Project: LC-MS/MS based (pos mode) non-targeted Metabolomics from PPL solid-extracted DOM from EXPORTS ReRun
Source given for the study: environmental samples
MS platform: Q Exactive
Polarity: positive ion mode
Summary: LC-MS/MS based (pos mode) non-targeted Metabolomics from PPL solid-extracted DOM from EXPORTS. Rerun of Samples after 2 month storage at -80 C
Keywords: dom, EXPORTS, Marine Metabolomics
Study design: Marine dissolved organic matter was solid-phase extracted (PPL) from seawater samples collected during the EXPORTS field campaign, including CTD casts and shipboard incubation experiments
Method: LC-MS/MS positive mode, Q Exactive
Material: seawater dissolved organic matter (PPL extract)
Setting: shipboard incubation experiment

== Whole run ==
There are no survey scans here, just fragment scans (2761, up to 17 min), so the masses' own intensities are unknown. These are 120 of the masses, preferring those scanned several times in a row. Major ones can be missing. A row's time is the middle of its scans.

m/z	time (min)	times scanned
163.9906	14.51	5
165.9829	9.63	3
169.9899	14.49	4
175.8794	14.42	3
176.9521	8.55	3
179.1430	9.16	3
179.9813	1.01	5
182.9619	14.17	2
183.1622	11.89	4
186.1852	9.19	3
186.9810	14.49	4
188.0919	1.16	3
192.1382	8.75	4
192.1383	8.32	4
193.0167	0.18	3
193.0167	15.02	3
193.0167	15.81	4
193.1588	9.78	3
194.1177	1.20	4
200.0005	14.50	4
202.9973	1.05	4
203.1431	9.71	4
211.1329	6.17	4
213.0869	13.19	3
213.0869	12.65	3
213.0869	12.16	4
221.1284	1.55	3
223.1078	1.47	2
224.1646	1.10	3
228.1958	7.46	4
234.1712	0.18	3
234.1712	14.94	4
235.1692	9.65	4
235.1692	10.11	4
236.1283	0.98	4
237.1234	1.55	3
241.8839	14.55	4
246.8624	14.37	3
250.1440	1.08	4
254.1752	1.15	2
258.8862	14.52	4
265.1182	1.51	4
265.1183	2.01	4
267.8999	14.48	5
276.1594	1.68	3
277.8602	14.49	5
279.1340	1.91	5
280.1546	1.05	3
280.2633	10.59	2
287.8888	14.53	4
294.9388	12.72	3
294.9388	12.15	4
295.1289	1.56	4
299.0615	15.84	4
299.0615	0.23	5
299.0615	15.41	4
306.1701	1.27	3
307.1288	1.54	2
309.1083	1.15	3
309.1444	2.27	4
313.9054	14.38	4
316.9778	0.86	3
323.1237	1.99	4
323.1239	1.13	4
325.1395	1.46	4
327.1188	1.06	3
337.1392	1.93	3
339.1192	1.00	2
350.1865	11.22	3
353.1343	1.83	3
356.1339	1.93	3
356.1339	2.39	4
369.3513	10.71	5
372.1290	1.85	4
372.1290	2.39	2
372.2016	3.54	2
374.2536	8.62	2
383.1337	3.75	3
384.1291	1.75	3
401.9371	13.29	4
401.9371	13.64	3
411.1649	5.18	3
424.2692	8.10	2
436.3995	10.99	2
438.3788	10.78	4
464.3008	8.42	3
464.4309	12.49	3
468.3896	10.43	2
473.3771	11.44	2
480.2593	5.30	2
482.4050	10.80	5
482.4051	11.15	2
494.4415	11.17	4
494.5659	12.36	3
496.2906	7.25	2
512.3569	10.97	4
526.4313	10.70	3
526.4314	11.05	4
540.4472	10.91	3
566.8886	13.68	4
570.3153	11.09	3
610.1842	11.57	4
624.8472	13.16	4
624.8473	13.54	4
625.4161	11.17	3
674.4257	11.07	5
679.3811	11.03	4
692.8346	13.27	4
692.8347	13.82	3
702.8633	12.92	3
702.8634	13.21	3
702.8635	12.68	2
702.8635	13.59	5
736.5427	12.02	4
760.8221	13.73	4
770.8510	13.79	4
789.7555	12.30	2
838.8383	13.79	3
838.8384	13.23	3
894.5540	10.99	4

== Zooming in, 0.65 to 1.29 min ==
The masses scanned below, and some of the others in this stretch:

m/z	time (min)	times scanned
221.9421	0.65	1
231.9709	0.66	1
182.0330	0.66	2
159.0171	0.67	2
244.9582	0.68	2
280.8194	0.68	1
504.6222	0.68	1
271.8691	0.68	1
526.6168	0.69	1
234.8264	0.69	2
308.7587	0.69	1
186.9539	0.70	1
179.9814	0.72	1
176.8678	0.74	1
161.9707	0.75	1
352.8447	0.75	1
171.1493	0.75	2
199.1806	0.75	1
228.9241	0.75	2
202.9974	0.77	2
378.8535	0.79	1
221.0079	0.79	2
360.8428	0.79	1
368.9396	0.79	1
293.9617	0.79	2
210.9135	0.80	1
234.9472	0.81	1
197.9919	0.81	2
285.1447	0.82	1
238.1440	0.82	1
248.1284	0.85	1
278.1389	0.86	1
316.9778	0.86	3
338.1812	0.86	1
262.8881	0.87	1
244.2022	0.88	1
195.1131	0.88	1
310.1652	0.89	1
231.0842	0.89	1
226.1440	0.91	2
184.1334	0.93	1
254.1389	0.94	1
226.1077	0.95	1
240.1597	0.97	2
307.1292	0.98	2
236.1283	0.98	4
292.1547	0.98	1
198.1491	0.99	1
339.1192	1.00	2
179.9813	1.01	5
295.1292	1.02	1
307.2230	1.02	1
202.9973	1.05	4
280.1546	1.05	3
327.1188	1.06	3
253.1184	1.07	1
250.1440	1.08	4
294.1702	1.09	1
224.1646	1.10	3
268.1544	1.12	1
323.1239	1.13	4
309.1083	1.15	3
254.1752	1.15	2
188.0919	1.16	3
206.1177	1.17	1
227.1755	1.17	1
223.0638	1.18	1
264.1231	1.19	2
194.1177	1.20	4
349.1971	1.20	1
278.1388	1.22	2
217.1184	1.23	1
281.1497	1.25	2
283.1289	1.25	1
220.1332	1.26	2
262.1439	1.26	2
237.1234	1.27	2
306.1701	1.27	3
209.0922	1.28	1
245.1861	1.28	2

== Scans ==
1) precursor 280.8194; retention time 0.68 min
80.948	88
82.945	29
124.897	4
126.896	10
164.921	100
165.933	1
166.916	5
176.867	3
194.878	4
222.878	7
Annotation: Reads as inorganic or metal-containing ion.

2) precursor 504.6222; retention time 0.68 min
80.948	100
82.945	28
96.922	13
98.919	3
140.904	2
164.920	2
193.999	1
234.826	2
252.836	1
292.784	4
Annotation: Reads as inorganic or metal-containing ion.

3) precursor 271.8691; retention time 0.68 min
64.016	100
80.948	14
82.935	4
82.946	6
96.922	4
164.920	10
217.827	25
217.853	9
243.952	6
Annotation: Reads as inorganic or metal-containing ion.

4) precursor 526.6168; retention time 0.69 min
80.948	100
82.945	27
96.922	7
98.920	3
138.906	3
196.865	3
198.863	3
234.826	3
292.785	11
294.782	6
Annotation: Reads as inorganic or metal-containing ion.

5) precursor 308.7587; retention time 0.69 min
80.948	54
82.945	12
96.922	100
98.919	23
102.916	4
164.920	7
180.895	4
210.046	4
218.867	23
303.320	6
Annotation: Reads as inorganic or metal-containing ion.

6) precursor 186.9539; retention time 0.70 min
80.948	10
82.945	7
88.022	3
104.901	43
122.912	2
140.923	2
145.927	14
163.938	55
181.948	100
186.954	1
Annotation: Reads as inorganic or metal-containing ion.

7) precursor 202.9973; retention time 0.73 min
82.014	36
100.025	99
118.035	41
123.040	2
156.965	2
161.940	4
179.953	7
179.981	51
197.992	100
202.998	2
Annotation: Reads as magnesium adduct ion (MgC4H7N2O4S+).

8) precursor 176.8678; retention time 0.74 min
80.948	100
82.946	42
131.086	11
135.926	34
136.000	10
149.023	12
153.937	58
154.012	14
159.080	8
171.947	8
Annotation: Reads as inorganic or metal-containing ion.

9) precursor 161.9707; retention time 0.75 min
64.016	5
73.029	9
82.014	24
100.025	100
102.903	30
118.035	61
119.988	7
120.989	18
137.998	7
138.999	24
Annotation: Losses from the precursor: SO3 to 82.014.

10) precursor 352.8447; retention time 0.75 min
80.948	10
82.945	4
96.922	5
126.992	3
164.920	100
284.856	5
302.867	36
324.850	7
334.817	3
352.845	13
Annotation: Reads as inorganic or metal-containing ion.

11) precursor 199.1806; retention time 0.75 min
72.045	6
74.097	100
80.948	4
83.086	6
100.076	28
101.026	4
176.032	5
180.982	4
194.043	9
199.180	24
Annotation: C11H23N2O+; most likely C11H22N2O as [M+H]+. No structure assigned.
Peak assignments:
  199.180 = precursor
  100.076 = C5H10NO+ (loss of C6H13N)
  83.086 = C6H11+
  74.097 = C4H12N+
  72.045 = C3H6NO+
Chance of each structure for C11H22N2O [M+H]+:
  0.20 3-cyclohexyl-1,1-diethylurea, CCN(CC)C(=O)NC1CCCCC1
  0.80 not listed

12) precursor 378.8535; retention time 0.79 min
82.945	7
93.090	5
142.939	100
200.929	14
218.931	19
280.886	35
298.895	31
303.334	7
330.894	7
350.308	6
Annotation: Reads as inorganic or metal-containing ion.

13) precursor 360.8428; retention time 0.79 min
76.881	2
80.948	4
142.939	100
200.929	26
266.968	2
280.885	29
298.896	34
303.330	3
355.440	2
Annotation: Reads as inorganic or metal-containing ion.

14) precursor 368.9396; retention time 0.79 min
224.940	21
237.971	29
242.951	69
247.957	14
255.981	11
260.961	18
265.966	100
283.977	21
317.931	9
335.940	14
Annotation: Reads as inorganic or metal-containing ion.

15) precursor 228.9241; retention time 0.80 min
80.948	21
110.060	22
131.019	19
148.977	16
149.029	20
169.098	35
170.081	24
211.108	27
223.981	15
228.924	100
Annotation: Reads as inorganic or metal-containing ion. This scan alone may not settle the call.

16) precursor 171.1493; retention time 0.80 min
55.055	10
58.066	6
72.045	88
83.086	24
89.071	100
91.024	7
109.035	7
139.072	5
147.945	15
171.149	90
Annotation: C9H19N2O+; most likely C9H18N2O as [M+H]+. No structure assigned.
Peak assignments:
  171.149 = precursor
  89.071 = C3H9N2O+ (loss of C6H10)
  83.086 = C6H11+ (loss of C3H8N2O)
  72.045 = C3H6NO+ (loss of C6H13N)
  58.066 = C3H8N+
  55.055 = C4H7+
Chance of each structure for C9H18N2O [M+H]+:
  0.14 3-Cyclohexyl-1,1-dimethylurea, CN(C)C(=O)NC1CCCCC1
  0.86 not listed

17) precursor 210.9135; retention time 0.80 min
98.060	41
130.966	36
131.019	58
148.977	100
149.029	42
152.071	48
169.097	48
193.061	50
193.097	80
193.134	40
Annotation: Not annotated.

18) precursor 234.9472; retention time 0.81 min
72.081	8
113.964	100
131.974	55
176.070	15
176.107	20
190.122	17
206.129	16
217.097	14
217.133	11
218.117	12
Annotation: Reads as inorganic or metal-containing ion. This scan alone may not settle the call.

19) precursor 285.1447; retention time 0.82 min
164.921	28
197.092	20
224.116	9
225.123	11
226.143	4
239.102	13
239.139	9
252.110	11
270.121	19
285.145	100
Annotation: Best ion formula, uncertain: C13H21N2O5+.
Peak assignments:
  285.145 = precursor
  270.121 = C12H18N2O5+•
  252.110 = C12H16N2O4+•
  239.102 = C11H15N2O4+ (loss of C2H6O)
  225.123 = C11H17N2O3+ (loss of C2H4O2)
  224.116 = C11H16N2O3+•
  197.092 = C9H13N2O3+ (loss of C4H8O2)

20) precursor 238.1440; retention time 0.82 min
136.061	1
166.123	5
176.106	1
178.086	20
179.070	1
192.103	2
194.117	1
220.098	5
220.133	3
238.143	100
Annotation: Composition C13H20NO3+; not identified further.
Peak assignments:
  238.143 = precursor
  220.133 = C13H18NO2+ (loss of H2O)
  192.103 = C11H14NO2+ (loss of C2H6O)
  179.070 = C10H11O3+ (loss of C3H9N)
  178.086 = C10H12NO2+ (loss of C3H8O)
  166.123 = C10H16NO+ (loss of C3H4O2)

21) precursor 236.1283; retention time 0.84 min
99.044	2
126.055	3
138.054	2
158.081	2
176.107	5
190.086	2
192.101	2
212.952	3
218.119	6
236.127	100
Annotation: Composition C13H18NO3+; not identified further.
Peak assignments:
  236.127 = precursor
  218.119 = C13H16NO2+ (loss of H2O)
  190.086 = C11H12NO2+ (loss of C2H6O)
  176.107 = C11H14NO+ (loss of C2H4O2)
  158.081 = C7H12NO3+ (loss of C6H6)
  138.054 = C7H8NO2+ (loss of C6H10O)
  126.055 = C6H8NO2+
  99.044 = C5H7O2+

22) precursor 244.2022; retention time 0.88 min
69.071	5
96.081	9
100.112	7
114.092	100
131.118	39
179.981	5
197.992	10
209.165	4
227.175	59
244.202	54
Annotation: Composition C12H26N3O2+; not identified further.
Peak assignments:
  244.202 = precursor
  227.175 = C12H23N2O2+ (loss of NH3)
  209.165 = C12H21N2O+ (loss of H2O + NH3)
  131.118 = C6H15N2O+
  114.092 = C6H12NO+
  100.112 = C6H14N+
  96.081 = C6H10N+
  69.071 = C5H9+

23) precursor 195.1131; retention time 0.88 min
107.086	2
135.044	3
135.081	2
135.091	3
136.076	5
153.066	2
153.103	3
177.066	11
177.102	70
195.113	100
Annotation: Composition C10H15N2O2+; not identified further.
Peak assignments:
  195.113 = precursor
  177.102 = C10H13N2O+ (loss of H2O)
  153.103 = C8H13N2O+ (loss of C2H2O)
  136.076 = C8H10NO+ (loss of C2H5NO)
Chance of each structure for C10H14N2O2 [M+H]+:
  0.11 Laccarin, CC(O)=C1C(O)=NC2C1=NCCC2C
  0.89 not listed

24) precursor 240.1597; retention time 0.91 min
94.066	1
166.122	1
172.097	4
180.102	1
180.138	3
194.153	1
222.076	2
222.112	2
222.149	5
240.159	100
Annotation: Composition C13H22NO3+; not identified further.
Peak assignments:
  240.159 = precursor
  222.149 = C13H20NO2+ (loss of H2O)
  180.102 = C10H14NO2+ (loss of C3H8O)
  172.097 = C8H14NO3+ (loss of C5H8)
  94.066 = C6H8N+

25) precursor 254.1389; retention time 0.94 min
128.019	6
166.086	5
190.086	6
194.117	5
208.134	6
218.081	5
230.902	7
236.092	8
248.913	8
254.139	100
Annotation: Best ion formula, uncertain: C13H20NO4+.

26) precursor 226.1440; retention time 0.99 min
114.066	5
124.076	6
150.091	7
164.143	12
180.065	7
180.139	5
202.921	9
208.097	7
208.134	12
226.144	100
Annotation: Composition C12H20NO3+; not identified further.
Peak assignments:
  226.144 = precursor
  208.134 = C12H18NO2+ (loss of H2O)
  180.139 = C11H18NO+ (loss of CH2O2)
  164.143 = C11H18N+ (loss of CH2O3)
  150.091 = C9H12NO+ (loss of C3H8O2)
  124.076 = C7H10NO+

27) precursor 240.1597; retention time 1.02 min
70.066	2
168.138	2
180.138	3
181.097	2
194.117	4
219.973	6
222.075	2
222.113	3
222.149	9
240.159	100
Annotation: Composition C13H22NO3+; not identified further.
Peak assignments:
  240.159 = precursor
  222.149 = C13H20NO2+ (loss of H2O)
  194.117 = C11H16NO2+ (loss of C2H6O)
  180.138 = C11H18NO+ (loss of C2H4O2)
  168.138 = C10H18NO+ (loss of C3H4O2)
  70.066 = C4H8N+
Chance of each structure for C13H21NO3 [M+H]+:
  0.15 isoetharine, CCC(NC(C)C)C(O)c1ccc(O)c(O)c1
  0.85 not listed

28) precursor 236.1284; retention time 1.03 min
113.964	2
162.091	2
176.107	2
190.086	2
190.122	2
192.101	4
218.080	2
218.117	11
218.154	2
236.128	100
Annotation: Composition C13H18NO3+; not identified further.
Peak assignments:
  236.128 = precursor
  218.117 = C13H16NO2+ (loss of H2O)
  190.122 = C12H16NO+ (loss of CH2O2)
  190.086 = C11H12NO2+ (loss of C2H6O)
  176.107 = C11H14NO+ (loss of C2H4O2)
  162.091 = C10H12NO+ (loss of C3H6O2)

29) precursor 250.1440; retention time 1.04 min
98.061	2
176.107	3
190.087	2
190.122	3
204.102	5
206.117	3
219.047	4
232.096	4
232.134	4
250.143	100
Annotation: Composition C14H20NO3+; not identified further.
Peak assignments:
  250.143 = precursor
  232.134 = C14H18NO2+ (loss of H2O)
  206.117 = C12H16NO2+ (loss of C2H4O)
  204.102 = C12H14NO2+ (loss of C2H6O)
  190.122 = C12H16NO+ (loss of C2H4O2)
  190.087 = C11H12NO2+ (loss of C3H8O)
  176.107 = C11H14NO+ (loss of C3H6O2)
  98.061 = C5H8NO+

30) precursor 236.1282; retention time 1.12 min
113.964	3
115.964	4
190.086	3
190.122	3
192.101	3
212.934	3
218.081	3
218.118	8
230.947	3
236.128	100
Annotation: Composition C13H18NO3+; not identified further.

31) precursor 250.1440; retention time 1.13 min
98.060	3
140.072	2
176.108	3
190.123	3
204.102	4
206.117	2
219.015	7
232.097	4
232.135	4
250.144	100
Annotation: Composition C14H20NO3+; not identified further.
Peak assignments:
  250.144 = precursor
  232.135 = C14H18NO2+ (loss of H2O)
  206.117 = C12H16NO2+ (loss of C2H4O)
  204.102 = C12H14NO2+ (loss of C2H6O)
  190.123 = C12H16NO+ (loss of C2H4O2)
  176.108 = C11H14NO+ (loss of C3H6O2)
  140.072 = C7H10NO2+
  98.060 = C5H8NO+

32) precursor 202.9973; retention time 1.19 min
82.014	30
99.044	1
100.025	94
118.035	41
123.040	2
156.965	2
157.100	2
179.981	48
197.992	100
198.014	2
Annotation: Reads as magnesium adduct ion (MgC4H7N2O4S+).

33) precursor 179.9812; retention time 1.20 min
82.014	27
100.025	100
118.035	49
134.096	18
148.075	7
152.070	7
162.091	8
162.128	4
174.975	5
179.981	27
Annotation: Losses from the precursor: SO3 to 100.025.

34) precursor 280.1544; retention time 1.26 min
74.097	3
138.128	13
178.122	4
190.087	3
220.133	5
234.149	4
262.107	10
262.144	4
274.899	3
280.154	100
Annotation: Composition C15H22NO4+; not identified further.
Peak assignments:
  280.154 = precursor
  262.144 = C15H20NO3+ (loss of H2O)
  234.149 = C14H20NO2+ (loss of CH2O2)
  220.133 = C13H18NO2+ (loss of C2H4O2)
  190.087 = C11H12NO2+ (loss of C4H10O2)
  178.122 = C11H16NO+
  138.128 = C9H16N+
  74.097 = C4H12N+

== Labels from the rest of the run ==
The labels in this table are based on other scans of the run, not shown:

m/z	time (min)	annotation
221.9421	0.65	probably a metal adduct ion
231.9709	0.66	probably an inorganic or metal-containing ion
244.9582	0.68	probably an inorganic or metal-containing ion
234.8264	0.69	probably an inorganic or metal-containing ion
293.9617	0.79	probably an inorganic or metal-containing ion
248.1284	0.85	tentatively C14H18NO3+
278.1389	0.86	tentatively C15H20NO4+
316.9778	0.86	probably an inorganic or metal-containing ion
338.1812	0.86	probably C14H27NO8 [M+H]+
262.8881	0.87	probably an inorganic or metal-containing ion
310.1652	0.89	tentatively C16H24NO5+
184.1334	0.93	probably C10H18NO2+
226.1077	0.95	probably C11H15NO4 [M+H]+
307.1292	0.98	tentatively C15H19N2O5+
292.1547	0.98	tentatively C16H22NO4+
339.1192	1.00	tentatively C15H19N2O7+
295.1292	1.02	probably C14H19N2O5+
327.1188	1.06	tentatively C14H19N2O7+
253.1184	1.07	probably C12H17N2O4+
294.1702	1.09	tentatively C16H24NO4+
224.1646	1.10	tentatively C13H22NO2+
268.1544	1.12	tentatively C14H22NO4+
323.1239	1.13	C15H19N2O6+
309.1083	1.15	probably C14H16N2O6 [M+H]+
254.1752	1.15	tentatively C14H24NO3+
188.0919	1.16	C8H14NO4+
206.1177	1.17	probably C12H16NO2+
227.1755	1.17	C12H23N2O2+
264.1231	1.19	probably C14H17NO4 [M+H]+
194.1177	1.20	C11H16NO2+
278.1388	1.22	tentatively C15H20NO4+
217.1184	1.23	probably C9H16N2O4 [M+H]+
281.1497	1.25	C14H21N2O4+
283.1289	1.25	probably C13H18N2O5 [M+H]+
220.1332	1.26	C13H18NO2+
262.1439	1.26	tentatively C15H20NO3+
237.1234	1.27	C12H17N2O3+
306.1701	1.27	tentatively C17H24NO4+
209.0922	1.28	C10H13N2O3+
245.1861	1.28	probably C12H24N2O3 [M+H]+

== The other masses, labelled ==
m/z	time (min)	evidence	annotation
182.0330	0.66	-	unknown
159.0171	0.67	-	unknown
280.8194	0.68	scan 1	probably an inorganic or metal-containing ion
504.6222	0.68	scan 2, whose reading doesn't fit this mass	unknown
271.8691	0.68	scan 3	probably an inorganic or metal-containing ion
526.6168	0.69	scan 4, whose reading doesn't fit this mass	unknown
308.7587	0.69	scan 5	probably an inorganic or metal-containing ion
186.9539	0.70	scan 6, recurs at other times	probably an inorganic or metal-containing ion (perhaps background, or a peak's tail)
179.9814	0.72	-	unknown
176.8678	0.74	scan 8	probably an inorganic or metal-containing ion
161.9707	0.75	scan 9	unknown
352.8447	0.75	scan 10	probably an inorganic or metal-containing ion
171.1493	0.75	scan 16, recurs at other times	probably C9H18N2O [M+H]+ (perhaps background, or a peak's tail)
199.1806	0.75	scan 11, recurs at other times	probably C11H22N2O [M+H]+ (perhaps background, or a peak's tail)
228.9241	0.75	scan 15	probably an inorganic or metal-containing ion
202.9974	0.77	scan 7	probably a magnesium adduct ion
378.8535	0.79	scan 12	probably an inorganic or metal-containing ion
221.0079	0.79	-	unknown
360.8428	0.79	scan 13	probably an inorganic or metal-containing ion
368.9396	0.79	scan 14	probably an inorganic or metal-containing ion
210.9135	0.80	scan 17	unknown
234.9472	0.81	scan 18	probably an inorganic or metal-containing ion
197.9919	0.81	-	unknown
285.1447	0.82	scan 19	tentatively C13H21N2O5+
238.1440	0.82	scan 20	C13H20NO3+
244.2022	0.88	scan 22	C12H26N3O2+
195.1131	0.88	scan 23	C10H15N2O2+
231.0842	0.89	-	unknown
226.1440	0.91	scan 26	C12H20NO3+
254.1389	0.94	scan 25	tentatively C13H20NO4+
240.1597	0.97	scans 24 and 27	C13H22NO3+
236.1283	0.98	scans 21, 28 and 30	C13H18NO3+
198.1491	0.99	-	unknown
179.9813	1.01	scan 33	unknown
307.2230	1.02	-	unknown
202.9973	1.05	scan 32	probably a magnesium adduct ion
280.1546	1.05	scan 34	C15H22NO4+
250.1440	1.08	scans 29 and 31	C14H20NO3+
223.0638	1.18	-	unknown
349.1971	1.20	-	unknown